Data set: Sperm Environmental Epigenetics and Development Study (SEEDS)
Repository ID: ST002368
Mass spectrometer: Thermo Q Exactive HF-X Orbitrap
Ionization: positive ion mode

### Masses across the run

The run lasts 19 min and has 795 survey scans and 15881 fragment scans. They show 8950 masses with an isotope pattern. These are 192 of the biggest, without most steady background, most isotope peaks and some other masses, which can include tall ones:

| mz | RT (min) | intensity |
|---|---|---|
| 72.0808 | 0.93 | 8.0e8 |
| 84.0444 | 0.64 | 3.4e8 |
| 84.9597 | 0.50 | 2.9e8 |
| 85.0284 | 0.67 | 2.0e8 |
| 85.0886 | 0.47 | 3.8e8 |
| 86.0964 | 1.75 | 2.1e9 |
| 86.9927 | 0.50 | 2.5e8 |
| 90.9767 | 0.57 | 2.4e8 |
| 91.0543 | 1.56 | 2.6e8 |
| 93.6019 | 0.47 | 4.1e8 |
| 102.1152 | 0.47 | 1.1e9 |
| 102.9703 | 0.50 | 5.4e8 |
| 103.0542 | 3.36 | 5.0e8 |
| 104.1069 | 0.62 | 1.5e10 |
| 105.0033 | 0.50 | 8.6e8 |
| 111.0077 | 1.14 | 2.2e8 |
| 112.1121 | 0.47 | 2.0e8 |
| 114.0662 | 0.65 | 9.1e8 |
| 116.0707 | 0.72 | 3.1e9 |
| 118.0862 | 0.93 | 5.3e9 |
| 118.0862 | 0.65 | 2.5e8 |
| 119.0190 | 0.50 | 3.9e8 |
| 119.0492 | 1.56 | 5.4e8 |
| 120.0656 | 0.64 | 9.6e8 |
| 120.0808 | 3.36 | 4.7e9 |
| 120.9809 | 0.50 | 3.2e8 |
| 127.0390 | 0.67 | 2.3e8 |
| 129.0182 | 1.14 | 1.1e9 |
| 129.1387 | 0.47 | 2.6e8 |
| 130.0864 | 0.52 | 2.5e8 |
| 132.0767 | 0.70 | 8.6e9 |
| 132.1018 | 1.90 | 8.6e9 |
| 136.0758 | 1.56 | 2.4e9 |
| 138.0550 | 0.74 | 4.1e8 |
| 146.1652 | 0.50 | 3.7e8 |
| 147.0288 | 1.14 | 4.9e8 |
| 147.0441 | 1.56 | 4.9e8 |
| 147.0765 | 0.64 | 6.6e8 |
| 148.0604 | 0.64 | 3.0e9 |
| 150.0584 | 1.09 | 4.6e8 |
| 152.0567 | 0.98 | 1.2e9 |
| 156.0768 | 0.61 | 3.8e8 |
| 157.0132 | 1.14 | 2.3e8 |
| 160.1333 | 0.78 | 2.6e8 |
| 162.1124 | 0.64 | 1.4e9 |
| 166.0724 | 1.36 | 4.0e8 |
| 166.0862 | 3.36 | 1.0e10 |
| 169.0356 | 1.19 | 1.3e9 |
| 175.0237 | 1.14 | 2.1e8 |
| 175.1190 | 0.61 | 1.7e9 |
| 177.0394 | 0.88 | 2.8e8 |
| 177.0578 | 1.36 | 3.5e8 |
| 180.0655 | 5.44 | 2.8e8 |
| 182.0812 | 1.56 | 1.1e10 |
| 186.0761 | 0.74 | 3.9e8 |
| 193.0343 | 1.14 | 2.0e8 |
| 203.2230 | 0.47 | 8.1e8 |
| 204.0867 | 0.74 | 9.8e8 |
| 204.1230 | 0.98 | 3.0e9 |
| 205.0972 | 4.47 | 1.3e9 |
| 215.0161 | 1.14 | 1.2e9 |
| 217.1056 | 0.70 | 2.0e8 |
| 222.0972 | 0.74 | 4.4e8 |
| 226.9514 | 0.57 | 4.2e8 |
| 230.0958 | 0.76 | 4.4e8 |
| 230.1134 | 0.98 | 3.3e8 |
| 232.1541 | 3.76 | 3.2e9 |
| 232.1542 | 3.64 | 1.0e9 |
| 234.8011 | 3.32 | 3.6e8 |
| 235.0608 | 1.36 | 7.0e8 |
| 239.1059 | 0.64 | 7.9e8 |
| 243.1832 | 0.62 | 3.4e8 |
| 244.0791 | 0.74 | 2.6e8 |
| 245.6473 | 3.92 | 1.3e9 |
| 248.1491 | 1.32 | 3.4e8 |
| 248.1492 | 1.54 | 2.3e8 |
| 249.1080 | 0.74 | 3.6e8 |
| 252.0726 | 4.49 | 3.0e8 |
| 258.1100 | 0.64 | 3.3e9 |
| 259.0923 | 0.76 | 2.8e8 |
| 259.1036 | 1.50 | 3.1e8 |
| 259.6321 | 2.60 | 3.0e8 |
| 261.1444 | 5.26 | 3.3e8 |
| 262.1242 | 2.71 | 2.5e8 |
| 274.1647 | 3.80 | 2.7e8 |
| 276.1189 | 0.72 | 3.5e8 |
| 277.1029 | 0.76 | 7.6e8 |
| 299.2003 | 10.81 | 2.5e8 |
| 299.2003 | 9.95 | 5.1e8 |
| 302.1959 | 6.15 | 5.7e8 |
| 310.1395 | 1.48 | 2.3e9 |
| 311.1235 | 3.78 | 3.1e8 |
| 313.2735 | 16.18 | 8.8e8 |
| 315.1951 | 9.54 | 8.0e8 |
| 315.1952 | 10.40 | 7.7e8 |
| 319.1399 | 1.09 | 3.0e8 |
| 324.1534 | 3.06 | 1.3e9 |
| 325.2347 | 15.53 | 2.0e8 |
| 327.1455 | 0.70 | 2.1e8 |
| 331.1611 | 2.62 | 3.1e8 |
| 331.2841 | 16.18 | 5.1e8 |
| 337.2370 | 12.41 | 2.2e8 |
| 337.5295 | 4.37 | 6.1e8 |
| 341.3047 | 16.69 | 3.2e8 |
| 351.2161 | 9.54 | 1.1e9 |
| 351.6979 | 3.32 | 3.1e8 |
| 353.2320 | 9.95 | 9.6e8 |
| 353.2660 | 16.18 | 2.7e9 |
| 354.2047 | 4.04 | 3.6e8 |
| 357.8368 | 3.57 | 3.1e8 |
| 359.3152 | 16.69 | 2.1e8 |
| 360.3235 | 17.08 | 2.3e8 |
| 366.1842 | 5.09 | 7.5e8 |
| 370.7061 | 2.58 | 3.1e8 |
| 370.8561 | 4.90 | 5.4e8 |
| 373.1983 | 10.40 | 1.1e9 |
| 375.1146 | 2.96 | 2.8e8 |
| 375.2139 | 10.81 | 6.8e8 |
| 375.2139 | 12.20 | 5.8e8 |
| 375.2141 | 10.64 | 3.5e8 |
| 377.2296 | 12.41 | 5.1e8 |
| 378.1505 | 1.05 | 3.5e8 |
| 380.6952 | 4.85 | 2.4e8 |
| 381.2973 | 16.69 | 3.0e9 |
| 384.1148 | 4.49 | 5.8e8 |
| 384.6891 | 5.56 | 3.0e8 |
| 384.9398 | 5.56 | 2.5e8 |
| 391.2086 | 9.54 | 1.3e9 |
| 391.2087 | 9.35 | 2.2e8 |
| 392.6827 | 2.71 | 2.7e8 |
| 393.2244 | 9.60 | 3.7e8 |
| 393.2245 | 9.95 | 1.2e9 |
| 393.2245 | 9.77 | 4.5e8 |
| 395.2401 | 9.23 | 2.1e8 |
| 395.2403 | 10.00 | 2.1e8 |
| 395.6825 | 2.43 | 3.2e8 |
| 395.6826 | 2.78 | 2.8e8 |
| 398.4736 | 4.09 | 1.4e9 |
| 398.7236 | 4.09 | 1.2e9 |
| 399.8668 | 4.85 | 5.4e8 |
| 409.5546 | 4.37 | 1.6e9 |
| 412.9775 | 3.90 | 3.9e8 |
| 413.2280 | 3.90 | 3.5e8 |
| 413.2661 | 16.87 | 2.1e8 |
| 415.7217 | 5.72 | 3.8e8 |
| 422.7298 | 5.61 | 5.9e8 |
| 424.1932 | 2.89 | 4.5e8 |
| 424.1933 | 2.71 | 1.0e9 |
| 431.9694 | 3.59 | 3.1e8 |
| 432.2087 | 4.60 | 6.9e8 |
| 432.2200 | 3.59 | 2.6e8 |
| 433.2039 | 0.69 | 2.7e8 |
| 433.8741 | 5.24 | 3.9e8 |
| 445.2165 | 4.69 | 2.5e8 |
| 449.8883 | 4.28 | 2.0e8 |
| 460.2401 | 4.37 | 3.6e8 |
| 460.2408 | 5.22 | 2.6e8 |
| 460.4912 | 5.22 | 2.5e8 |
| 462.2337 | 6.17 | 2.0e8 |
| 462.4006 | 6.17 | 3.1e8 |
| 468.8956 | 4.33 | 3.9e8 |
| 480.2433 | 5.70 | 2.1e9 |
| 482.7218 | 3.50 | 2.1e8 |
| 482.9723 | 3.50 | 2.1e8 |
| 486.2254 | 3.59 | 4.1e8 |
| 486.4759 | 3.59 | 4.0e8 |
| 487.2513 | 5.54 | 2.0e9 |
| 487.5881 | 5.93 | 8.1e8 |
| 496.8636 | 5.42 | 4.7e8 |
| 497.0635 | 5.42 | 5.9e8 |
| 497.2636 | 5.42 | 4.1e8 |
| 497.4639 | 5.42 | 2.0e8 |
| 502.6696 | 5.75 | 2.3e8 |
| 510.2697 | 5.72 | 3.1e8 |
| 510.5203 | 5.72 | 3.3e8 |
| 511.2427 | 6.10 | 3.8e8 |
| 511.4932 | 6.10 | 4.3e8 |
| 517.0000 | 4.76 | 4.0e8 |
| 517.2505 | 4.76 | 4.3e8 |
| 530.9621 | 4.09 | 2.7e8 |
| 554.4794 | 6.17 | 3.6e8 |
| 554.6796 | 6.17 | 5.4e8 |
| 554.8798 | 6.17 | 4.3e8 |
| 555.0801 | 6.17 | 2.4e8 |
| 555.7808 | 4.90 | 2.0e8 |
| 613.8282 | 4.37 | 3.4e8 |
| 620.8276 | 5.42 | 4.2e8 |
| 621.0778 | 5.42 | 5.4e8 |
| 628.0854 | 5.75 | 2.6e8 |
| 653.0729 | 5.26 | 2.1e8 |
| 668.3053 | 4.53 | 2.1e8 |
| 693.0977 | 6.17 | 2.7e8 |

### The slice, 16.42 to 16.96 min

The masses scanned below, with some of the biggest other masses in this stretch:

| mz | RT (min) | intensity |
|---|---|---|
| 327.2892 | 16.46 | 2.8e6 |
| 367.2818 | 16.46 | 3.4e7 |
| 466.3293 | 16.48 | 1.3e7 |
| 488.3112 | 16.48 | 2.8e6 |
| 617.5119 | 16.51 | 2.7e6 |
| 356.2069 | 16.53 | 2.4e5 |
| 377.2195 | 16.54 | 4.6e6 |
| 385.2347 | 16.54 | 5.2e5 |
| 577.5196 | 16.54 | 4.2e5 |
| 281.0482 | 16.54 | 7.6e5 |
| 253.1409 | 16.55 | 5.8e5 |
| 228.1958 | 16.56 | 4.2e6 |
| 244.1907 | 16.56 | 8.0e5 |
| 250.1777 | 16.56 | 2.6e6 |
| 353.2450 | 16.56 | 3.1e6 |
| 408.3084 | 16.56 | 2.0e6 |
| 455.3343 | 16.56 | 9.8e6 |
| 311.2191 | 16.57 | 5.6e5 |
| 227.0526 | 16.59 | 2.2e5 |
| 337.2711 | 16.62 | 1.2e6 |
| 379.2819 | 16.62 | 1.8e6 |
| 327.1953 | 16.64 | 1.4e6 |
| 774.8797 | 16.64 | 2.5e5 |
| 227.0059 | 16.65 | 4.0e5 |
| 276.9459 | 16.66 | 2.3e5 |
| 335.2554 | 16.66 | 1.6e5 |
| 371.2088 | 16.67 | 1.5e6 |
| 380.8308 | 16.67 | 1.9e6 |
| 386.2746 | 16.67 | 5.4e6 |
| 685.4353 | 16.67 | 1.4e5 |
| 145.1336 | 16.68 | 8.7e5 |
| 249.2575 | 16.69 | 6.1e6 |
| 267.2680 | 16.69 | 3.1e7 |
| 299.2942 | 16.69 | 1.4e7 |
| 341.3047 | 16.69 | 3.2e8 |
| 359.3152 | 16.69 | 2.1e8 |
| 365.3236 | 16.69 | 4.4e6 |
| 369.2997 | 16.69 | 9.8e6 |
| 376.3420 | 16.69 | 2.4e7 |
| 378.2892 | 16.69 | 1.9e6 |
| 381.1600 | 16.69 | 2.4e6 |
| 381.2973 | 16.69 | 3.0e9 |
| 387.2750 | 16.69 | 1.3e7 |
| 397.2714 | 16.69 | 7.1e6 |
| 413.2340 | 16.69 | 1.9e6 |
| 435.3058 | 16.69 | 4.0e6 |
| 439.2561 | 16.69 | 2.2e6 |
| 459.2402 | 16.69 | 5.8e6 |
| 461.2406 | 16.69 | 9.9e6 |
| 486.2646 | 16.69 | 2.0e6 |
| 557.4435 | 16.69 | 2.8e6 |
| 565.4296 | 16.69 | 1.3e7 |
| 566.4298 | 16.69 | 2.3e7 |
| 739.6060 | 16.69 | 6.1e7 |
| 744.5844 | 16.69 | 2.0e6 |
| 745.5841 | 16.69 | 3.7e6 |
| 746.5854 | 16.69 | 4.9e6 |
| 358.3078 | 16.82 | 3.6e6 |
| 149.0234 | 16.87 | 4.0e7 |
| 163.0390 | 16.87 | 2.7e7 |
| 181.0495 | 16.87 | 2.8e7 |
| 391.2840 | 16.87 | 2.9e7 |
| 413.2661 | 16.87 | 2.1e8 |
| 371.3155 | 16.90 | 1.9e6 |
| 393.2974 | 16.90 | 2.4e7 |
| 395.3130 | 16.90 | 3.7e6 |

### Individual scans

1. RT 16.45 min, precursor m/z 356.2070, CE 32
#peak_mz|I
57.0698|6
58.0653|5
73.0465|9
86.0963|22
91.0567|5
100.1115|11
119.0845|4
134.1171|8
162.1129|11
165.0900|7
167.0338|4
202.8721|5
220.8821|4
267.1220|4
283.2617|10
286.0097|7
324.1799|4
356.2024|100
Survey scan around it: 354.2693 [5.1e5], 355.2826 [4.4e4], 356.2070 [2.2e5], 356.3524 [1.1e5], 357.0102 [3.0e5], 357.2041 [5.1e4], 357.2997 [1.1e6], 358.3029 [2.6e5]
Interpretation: Losses from the precursor: CH4O to 324.1799. By mass alone: 162.1129 C7H16NO3+, 134.1171 C6H16NO2+, 86.0963 C5H12N+, 58.0653 C3H8N+, 57.0698 C4H9+. Commonly read as 86.0963 (leucine or isoleucine immonium), though other structures fit. Formula: undetermined. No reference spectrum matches.

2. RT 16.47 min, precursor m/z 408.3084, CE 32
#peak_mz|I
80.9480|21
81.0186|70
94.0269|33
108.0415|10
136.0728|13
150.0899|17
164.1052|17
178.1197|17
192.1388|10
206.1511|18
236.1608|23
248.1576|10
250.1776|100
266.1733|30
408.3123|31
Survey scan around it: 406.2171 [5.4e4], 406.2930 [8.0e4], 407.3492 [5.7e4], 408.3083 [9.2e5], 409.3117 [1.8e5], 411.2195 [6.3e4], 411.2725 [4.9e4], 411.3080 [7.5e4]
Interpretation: Candidate ion formulas, none certain: C22H43NNaO4+, score 0.12. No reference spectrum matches.

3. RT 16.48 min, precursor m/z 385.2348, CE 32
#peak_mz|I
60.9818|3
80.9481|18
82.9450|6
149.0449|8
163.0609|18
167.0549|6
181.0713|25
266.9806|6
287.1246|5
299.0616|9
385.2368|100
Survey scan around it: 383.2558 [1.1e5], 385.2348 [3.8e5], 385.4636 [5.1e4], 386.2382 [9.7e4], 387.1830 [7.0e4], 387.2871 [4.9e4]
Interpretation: Best ion formula, uncertain: C22H34NaO4+.

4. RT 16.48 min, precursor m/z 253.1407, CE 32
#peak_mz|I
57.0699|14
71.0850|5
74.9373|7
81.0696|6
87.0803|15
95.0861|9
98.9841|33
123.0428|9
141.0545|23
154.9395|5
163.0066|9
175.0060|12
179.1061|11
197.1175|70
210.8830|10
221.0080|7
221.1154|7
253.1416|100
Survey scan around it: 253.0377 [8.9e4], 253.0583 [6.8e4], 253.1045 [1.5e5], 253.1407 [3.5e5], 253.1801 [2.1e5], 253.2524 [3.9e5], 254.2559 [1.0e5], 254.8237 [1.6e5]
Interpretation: Best ion formula, uncertain: C12H22NaO4+. Confidence 0.64. The spectrum may be mixed.
Candidates for C12H22O4 [M+Na]+, with the chance of each:
Dodecanedioic acid, O=C(O)CCCCCCCCCCC(=O)O: 40%
not listed: 60%
Peak assignments:
57.0699 = C4H9+ loss of C8H13NaO4
71.0850 = C5H11+ loss of C7H11NaO4
81.0696 = C6H9+ loss of C6H13NaO4
87.0803 = C5H11O+ loss of C7H11NaO3
95.0861 = C7H11+ loss of C5H11NaO4
141.0545 = C7H9O3+
179.1061 = C11H15O2+
197.1175 = C11H17O3+
221.1154 = C11H18NaO3+ loss of CH4O
253.1416 = C12H22NaO4+ (precursor)

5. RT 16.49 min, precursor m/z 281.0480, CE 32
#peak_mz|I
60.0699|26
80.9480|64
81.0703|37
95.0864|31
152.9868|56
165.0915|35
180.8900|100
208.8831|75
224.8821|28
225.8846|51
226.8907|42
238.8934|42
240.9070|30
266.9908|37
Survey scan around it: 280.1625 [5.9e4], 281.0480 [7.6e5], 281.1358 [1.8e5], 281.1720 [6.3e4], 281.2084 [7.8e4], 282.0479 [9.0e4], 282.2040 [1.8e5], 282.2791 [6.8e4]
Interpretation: Reads as inorganic or metal-containing ion. Confidence 0.80.

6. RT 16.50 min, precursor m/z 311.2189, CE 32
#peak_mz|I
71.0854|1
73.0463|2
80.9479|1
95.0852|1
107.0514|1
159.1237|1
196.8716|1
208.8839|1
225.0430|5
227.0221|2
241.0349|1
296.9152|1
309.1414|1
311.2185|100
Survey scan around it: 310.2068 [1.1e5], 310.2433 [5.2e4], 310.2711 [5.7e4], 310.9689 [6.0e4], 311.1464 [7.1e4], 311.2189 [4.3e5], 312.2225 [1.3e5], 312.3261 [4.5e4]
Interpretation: Reads as siloxane background ion. Confidence 0.95.

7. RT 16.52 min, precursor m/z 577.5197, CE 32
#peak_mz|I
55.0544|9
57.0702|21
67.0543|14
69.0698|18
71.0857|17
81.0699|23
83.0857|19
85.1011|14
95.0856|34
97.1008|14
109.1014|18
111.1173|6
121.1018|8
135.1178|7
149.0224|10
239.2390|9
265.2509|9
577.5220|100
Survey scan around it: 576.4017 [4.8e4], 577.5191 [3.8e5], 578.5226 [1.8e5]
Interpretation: Best ion formula, uncertain: C37H69O4+.
Peak assignments:
55.0544 = C4H7+
57.0702 = C4H9+
67.0543 = C5H7+
69.0698 = C5H9+
71.0857 = C5H11+
81.0699 = C6H9+
83.0857 = C6H11+
85.1011 = C6H13+
95.0856 = C7H11+
97.1008 = C7H13+
109.1014 = C8H13+
111.1173 = C8H15+
121.1018 = C9H13+
135.1178 = C10H15+
577.5220 = C37H69O4+ (precursor)

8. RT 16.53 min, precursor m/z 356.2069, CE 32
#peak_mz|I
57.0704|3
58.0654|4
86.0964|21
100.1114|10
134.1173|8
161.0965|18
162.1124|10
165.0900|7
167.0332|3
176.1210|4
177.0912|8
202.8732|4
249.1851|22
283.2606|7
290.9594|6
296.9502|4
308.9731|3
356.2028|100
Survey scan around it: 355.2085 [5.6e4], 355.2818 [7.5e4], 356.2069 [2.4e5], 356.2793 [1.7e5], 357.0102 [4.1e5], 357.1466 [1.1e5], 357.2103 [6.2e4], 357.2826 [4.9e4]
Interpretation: Candidate ion formulas, none certain: C18H30NO6+, score 0.62. Under C18H30NO6+: peaks explained: 249.1851 C16H25O2+, 177.0912 C11H13O2+, 167.0332 C8H7O4+, 162.1124 C7H16NO3+, 161.0965 C11H13O+, 57.0704 C4H9+. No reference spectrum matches.

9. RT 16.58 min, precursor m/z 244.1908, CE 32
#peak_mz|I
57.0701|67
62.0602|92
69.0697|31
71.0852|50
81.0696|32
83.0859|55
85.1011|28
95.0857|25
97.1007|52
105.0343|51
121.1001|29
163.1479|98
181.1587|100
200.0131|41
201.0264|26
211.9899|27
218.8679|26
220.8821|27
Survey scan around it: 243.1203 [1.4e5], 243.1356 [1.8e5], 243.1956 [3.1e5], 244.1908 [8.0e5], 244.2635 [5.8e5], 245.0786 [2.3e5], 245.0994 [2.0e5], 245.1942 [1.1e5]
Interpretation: The ion is C13H26NO3+. Confidence 1.00.
Peak assignments:
57.0701 = C4H9+ loss of C9H17NO3
62.0602 = C2H8NO+ loss of C11H18O2
69.0697 = C5H9+ loss of C8H17NO3
71.0852 = C5H11+ loss of C8H15NO3
81.0696 = C6H9+ loss of C7H17NO3
83.0859 = C6H11+ loss of C7H15NO3
85.1011 = C6H13+ loss of C7H13NO3
95.0857 = C7H11+ loss of C6H15NO3
97.1007 = C7H13+ loss of C6H13NO3
105.0343 = C7H5O+
163.1479 = C12H19+
181.1587 = C12H21O+ loss of CH5NO2

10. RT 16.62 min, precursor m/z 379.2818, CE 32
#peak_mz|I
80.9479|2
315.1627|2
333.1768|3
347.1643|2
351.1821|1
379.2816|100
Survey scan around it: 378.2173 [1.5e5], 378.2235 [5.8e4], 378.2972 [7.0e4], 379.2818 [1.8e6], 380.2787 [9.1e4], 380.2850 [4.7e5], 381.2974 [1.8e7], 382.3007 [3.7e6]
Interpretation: The ion is C21H40NaO4+. This ion alone may not settle the call.

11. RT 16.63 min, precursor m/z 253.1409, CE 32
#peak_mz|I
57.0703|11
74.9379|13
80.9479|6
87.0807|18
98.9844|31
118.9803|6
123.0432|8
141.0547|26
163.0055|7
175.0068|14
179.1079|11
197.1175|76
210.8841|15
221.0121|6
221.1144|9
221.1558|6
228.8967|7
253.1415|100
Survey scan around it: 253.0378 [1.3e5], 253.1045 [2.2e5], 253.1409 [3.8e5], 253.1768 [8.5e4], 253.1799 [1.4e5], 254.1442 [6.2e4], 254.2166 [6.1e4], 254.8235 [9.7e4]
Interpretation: Best ion formula, uncertain: C12H22NaO4+. Confidence 0.64. The spectrum may be mixed.
Candidates for C12H22O4 [M+Na]+, with the chance of each:
Dodecanedioic acid, O=C(O)CCCCCCCCCCC(=O)O: 40%
not listed: 60%
Peak assignments:
57.0703 = C4H9+ loss of C8H13NaO4
87.0807 = C5H11O+ loss of C7H11NaO3
123.0432 = C7H7O2+
141.0547 = C7H9O3+
197.1175 = C11H17O3+
221.1144 = C11H18NaO3+ loss of CH4O
253.1415 = C12H22NaO4+ (precursor)

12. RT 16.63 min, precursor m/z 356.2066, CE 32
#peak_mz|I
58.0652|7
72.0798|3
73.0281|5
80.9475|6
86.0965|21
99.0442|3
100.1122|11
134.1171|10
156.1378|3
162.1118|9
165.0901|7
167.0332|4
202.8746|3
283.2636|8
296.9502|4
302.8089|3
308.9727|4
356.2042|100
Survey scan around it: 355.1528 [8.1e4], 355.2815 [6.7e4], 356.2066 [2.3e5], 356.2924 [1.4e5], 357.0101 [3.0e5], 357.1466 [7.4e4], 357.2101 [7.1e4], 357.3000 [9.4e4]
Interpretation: Candidate ion formulas, none certain: C18H30NO6+, score 0.64. Under C18H30NO6+: fragments: 167.0332 C8H7O4+, 162.1118 C7H16NO3+, 156.1378 C9H18NO+, 99.0442 C5H7O2+, 73.0281 C3H5O2+. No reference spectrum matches.

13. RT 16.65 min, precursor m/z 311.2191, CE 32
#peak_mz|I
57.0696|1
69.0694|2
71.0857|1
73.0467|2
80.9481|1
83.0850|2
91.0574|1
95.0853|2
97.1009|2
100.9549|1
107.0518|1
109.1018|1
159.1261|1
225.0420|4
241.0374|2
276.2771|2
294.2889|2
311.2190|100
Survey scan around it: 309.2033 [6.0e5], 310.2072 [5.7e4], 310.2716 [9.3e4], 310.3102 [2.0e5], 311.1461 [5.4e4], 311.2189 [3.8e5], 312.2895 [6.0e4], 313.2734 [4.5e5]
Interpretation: Best ion formula, uncertain: C16H32NaO4+. A better scan would help confirm this.

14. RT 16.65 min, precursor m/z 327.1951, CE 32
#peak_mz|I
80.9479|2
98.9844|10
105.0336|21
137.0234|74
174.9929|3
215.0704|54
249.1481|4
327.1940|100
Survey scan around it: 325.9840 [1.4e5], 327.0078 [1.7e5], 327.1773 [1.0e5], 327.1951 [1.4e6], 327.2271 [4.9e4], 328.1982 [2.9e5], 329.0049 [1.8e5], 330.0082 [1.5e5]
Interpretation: The ion is C21H27O3+. Confidence 1.00. Class: Benzene and substituted derivatives.
Peak assignments:
105.0336 = C7H5O+
137.0234 = C7H5O3+ loss of C14H22
215.0704 = C13H11O3+ loss of C8H16
249.1481 = C15H21O3+ loss of C6H6
327.1940 = C21H27O3+ (precursor)

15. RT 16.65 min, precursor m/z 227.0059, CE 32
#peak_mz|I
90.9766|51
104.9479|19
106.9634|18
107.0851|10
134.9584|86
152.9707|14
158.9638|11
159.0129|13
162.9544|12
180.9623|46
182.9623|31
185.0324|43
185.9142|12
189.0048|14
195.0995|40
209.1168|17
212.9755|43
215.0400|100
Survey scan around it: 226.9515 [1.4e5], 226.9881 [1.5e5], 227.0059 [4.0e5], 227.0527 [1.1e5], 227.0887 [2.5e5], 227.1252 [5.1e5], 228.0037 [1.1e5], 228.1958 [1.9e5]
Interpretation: Likely nickel adduct ion: NiC6H12NO3Na+. Confidence 0.52. The spectrum may be mixed.

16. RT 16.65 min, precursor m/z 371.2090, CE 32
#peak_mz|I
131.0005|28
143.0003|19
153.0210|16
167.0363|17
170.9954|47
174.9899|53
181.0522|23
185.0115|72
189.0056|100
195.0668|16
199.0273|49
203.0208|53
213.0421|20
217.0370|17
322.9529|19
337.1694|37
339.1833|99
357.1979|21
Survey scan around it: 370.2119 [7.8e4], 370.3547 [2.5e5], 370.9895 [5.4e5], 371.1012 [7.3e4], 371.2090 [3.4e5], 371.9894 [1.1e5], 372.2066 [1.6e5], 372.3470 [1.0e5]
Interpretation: Losses from the precursor: CH4O to 339.1833. Candidate ion formulas, none certain: C18H32N2O4P+, score 0.16. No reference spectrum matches. The spectrum may be mixed.

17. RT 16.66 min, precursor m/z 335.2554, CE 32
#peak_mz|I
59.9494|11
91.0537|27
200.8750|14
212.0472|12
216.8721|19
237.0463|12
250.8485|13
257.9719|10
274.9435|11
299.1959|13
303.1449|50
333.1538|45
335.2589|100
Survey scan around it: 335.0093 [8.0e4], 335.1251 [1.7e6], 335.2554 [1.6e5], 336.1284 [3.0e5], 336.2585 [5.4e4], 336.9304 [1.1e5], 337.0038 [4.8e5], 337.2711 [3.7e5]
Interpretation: Best ion formula, uncertain: C19H36NaO3+. This ion alone may not settle the call. The spectrum may be mixed.

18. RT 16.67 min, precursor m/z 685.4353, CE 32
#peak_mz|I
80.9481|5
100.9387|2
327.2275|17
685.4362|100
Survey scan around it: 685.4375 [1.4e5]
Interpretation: The ion is C42H63NaO4P+. This ion alone may not settle the call.

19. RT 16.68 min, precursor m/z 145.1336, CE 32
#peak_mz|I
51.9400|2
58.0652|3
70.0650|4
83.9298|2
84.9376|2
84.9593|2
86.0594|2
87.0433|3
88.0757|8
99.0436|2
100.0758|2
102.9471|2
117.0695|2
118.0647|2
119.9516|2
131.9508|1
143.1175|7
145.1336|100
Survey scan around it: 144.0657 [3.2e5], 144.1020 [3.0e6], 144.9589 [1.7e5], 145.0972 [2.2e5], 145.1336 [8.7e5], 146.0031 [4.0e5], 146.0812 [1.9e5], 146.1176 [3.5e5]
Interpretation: Likely 2-(4-methylpiperazin-1-yl)ethanol, CN1CCN(CCO)CC1 (C7H16N2O, [M+H]+).

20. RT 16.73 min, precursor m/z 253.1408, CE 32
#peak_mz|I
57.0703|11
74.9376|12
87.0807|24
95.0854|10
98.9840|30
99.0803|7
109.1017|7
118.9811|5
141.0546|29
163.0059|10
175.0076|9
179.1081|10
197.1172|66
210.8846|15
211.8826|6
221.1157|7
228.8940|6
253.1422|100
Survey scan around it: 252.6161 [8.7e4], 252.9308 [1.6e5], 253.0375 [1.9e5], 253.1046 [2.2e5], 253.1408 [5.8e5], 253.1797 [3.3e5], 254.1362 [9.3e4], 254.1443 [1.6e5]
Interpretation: Best ion formula, uncertain: C12H22NaO4+. Confidence 0.64. The spectrum may be mixed.
Candidates for C12H22O4 [M+Na]+, with the chance of each:
Dodecanedioic acid, O=C(O)CCCCCCCCCCC(=O)O: 40%
not listed: 60%
Peak assignments:
57.0703 = C4H9+ loss of C8H13NaO4
87.0807 = C5H11O+ loss of C7H11NaO3
95.0854 = C7H11+ loss of C5H11NaO4
99.0803 = C6H11O+ loss of C6H11NaO3
109.1017 = C8H13+ loss of C4H9NaO4
141.0546 = C7H9O3+
197.1172 = C11H17O3+
221.1157 = C11H18NaO3+ loss of CH4O
253.1422 = C12H22NaO4+ (precursor)

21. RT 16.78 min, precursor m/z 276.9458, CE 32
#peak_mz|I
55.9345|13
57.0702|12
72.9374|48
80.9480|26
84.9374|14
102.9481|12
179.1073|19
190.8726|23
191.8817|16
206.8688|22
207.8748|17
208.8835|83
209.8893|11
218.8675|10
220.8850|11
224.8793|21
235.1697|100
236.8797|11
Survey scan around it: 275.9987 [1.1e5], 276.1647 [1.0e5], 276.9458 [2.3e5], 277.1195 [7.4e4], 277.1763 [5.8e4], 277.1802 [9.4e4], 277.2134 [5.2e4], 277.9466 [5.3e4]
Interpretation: Reads as inorganic or metal-containing ion. Confidence 0.80. The spectrum may be mixed.

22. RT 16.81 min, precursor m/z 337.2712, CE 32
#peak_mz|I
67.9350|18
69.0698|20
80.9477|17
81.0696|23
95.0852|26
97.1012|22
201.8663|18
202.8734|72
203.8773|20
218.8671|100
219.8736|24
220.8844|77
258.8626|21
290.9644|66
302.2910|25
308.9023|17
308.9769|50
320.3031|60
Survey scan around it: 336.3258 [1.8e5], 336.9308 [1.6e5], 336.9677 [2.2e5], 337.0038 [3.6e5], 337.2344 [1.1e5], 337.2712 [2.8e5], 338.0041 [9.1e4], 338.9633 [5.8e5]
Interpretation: By mass alone: 97.1012 C7H13+, 95.0852 C7H11+, 81.0696 C6H9+, 69.0698 C5H9+. Formula: undetermined. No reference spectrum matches. The spectrum may be mixed.

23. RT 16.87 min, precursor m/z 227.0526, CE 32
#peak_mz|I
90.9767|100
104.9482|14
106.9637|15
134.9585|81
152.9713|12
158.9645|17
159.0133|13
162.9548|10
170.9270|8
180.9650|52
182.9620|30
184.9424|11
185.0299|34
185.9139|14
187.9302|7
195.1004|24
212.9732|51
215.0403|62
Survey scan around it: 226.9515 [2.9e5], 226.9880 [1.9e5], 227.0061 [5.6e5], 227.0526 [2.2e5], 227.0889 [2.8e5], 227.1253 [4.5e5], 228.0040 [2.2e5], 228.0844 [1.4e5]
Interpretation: Formula: undetermined. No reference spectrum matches. The spectrum may be mixed.

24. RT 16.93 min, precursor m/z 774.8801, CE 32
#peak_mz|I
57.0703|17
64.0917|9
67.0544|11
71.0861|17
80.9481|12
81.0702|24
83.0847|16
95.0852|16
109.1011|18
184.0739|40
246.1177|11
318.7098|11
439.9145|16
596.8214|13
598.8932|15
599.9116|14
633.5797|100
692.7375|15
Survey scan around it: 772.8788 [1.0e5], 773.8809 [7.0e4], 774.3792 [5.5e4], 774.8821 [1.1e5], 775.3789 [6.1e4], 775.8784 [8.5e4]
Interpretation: By mass alone: 109.1011 C8H13+, 95.0852 C7H11+, 81.0702 C6H9+, 71.0861 C5H11+, 67.0544 C5H7+, 57.0703 C4H9+. Formula: undetermined. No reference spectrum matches. The spectrum may be mixed.

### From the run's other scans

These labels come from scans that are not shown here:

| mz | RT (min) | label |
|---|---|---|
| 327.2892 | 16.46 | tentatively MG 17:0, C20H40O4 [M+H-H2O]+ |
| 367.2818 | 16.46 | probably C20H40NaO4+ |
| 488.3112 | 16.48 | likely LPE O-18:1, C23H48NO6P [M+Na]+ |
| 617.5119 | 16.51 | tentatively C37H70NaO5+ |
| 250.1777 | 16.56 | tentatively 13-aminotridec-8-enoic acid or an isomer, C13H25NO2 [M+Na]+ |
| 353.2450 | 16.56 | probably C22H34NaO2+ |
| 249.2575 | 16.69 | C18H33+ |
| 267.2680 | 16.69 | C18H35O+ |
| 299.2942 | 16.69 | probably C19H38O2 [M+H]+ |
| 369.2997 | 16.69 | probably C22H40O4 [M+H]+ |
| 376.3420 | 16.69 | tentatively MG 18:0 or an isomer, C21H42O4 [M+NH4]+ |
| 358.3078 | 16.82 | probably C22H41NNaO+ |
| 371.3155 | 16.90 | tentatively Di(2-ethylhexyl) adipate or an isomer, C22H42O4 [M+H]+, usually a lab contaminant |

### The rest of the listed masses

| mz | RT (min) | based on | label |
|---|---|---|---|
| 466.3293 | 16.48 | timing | probably [M+H]+ of the molecule that gives 488.3112 (likely LPE O-18:1) |
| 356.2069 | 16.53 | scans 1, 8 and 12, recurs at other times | unassigned (perhaps background, or a peak's tail) |
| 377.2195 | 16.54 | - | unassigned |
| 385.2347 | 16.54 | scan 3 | tentatively C22H34NaO4+ |
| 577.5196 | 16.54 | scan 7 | tentatively C37H69O4+ |
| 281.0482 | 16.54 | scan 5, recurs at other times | probably an inorganic or metal-containing ion (perhaps background, or a peak's tail) |
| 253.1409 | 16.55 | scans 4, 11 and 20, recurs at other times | tentatively C12H22NaO4+ (the spectrum may be mixed) (perhaps background, or a peak's tail) |
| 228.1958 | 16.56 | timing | probably [M+H]+ of the molecule that gives 250.1777 (tentatively 13-aminotridec-8-enoic acid or an isomer) |
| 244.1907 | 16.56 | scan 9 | C13H26NO3+ |
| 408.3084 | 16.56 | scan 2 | unassigned |
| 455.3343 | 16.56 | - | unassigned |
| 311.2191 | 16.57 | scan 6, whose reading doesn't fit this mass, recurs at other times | unassigned (perhaps background, or a peak's tail) |
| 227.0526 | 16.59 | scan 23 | unassigned |
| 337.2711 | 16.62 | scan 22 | unassigned |
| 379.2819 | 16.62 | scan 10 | probably C21H40NaO4+ |
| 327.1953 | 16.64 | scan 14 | C21H27O3+ |
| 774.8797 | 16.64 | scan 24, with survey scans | probably an isotope peak of 774.3799 |
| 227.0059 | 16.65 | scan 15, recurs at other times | probably a nickel adduct ion (perhaps background, or a peak's tail) |
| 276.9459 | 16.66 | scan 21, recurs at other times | probably an inorganic or metal-containing ion (perhaps background, or a peak's tail) |
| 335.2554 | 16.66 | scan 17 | tentatively C19H36NaO3+ (the spectrum may be mixed) |
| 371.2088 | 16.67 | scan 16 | unassigned |
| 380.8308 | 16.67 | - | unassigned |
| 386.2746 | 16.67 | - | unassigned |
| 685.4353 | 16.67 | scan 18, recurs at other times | probably C42H63NaO4P+ (perhaps background, or a peak's tail) |
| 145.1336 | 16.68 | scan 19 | likely 2-(4-methylpiperazin-1-yl)ethanol, C7H16N2O [M+H]+ |
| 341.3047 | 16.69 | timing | probably [M+H-H2O]+ of the molecule that gives 376.3420 (tentatively MG 18:0 or an isomer) |
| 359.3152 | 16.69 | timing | probably [M+H]+ of the molecule that gives 376.3420 (tentatively MG 18:0 or an isomer) |
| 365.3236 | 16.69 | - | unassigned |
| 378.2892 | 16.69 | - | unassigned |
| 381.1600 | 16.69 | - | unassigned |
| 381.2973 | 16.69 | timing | probably [M+Na]+ of the molecule that gives 376.3420 (tentatively MG 18:0 or an isomer) |
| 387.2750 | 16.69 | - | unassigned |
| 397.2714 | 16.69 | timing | probably [M+K]+ of the molecule that gives 376.3420 (tentatively MG 18:0 or an isomer) |
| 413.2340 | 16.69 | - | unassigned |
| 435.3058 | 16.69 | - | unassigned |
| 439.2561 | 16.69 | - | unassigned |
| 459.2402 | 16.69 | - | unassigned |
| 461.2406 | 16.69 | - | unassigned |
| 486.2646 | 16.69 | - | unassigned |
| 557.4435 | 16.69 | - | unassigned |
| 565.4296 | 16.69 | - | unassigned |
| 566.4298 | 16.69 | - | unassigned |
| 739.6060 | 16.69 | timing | probably [2M+Na]+ of the molecule that gives 376.3420 (tentatively MG 18:0 or an isomer) |
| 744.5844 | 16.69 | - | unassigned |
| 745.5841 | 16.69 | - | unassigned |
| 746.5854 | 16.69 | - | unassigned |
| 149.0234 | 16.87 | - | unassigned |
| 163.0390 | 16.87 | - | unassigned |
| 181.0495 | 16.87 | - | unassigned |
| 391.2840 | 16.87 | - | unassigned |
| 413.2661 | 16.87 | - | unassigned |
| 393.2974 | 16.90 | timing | probably [M+Na]+ of the molecule that gives 371.3155 (tentatively Di(2-ethylhexyl) adipate or an isomer), usually a lab contaminant |
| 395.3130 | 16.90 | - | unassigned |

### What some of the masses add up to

- At 16.48 min, 2 masses probably come from one molecule, likely LPE O-18:1 (C23H48NO6P): 488.3112 [M+Na]+ and 466.3293 [M+H]+.
- At 16.56 min, 2 masses probably come from one molecule, tentatively 13-aminotridec-8-enoic acid or an isomer (C13H25NO2): 250.1777 [M+Na]+ and 228.1958 [M+H]+.
- At 16.69 min, 6 masses probably come from one molecule, tentatively MG 18:0 or an isomer (C21H42O4): 376.3420 [M+NH4]+, 359.3152 [M+H]+, 381.2973 [M+Na]+, 397.2714 [M+K]+, 341.3047 [M+H-H2O]+ and 739.6060 [2M+Na]+.
- At 16.90 min, 2 masses probably come from one molecule, tentatively Di(2-ethylhexyl) adipate or an isomer (C22H42O4), usually a lab contaminant: 371.3155 [M+H]+ and 393.2974 [M+Na]+.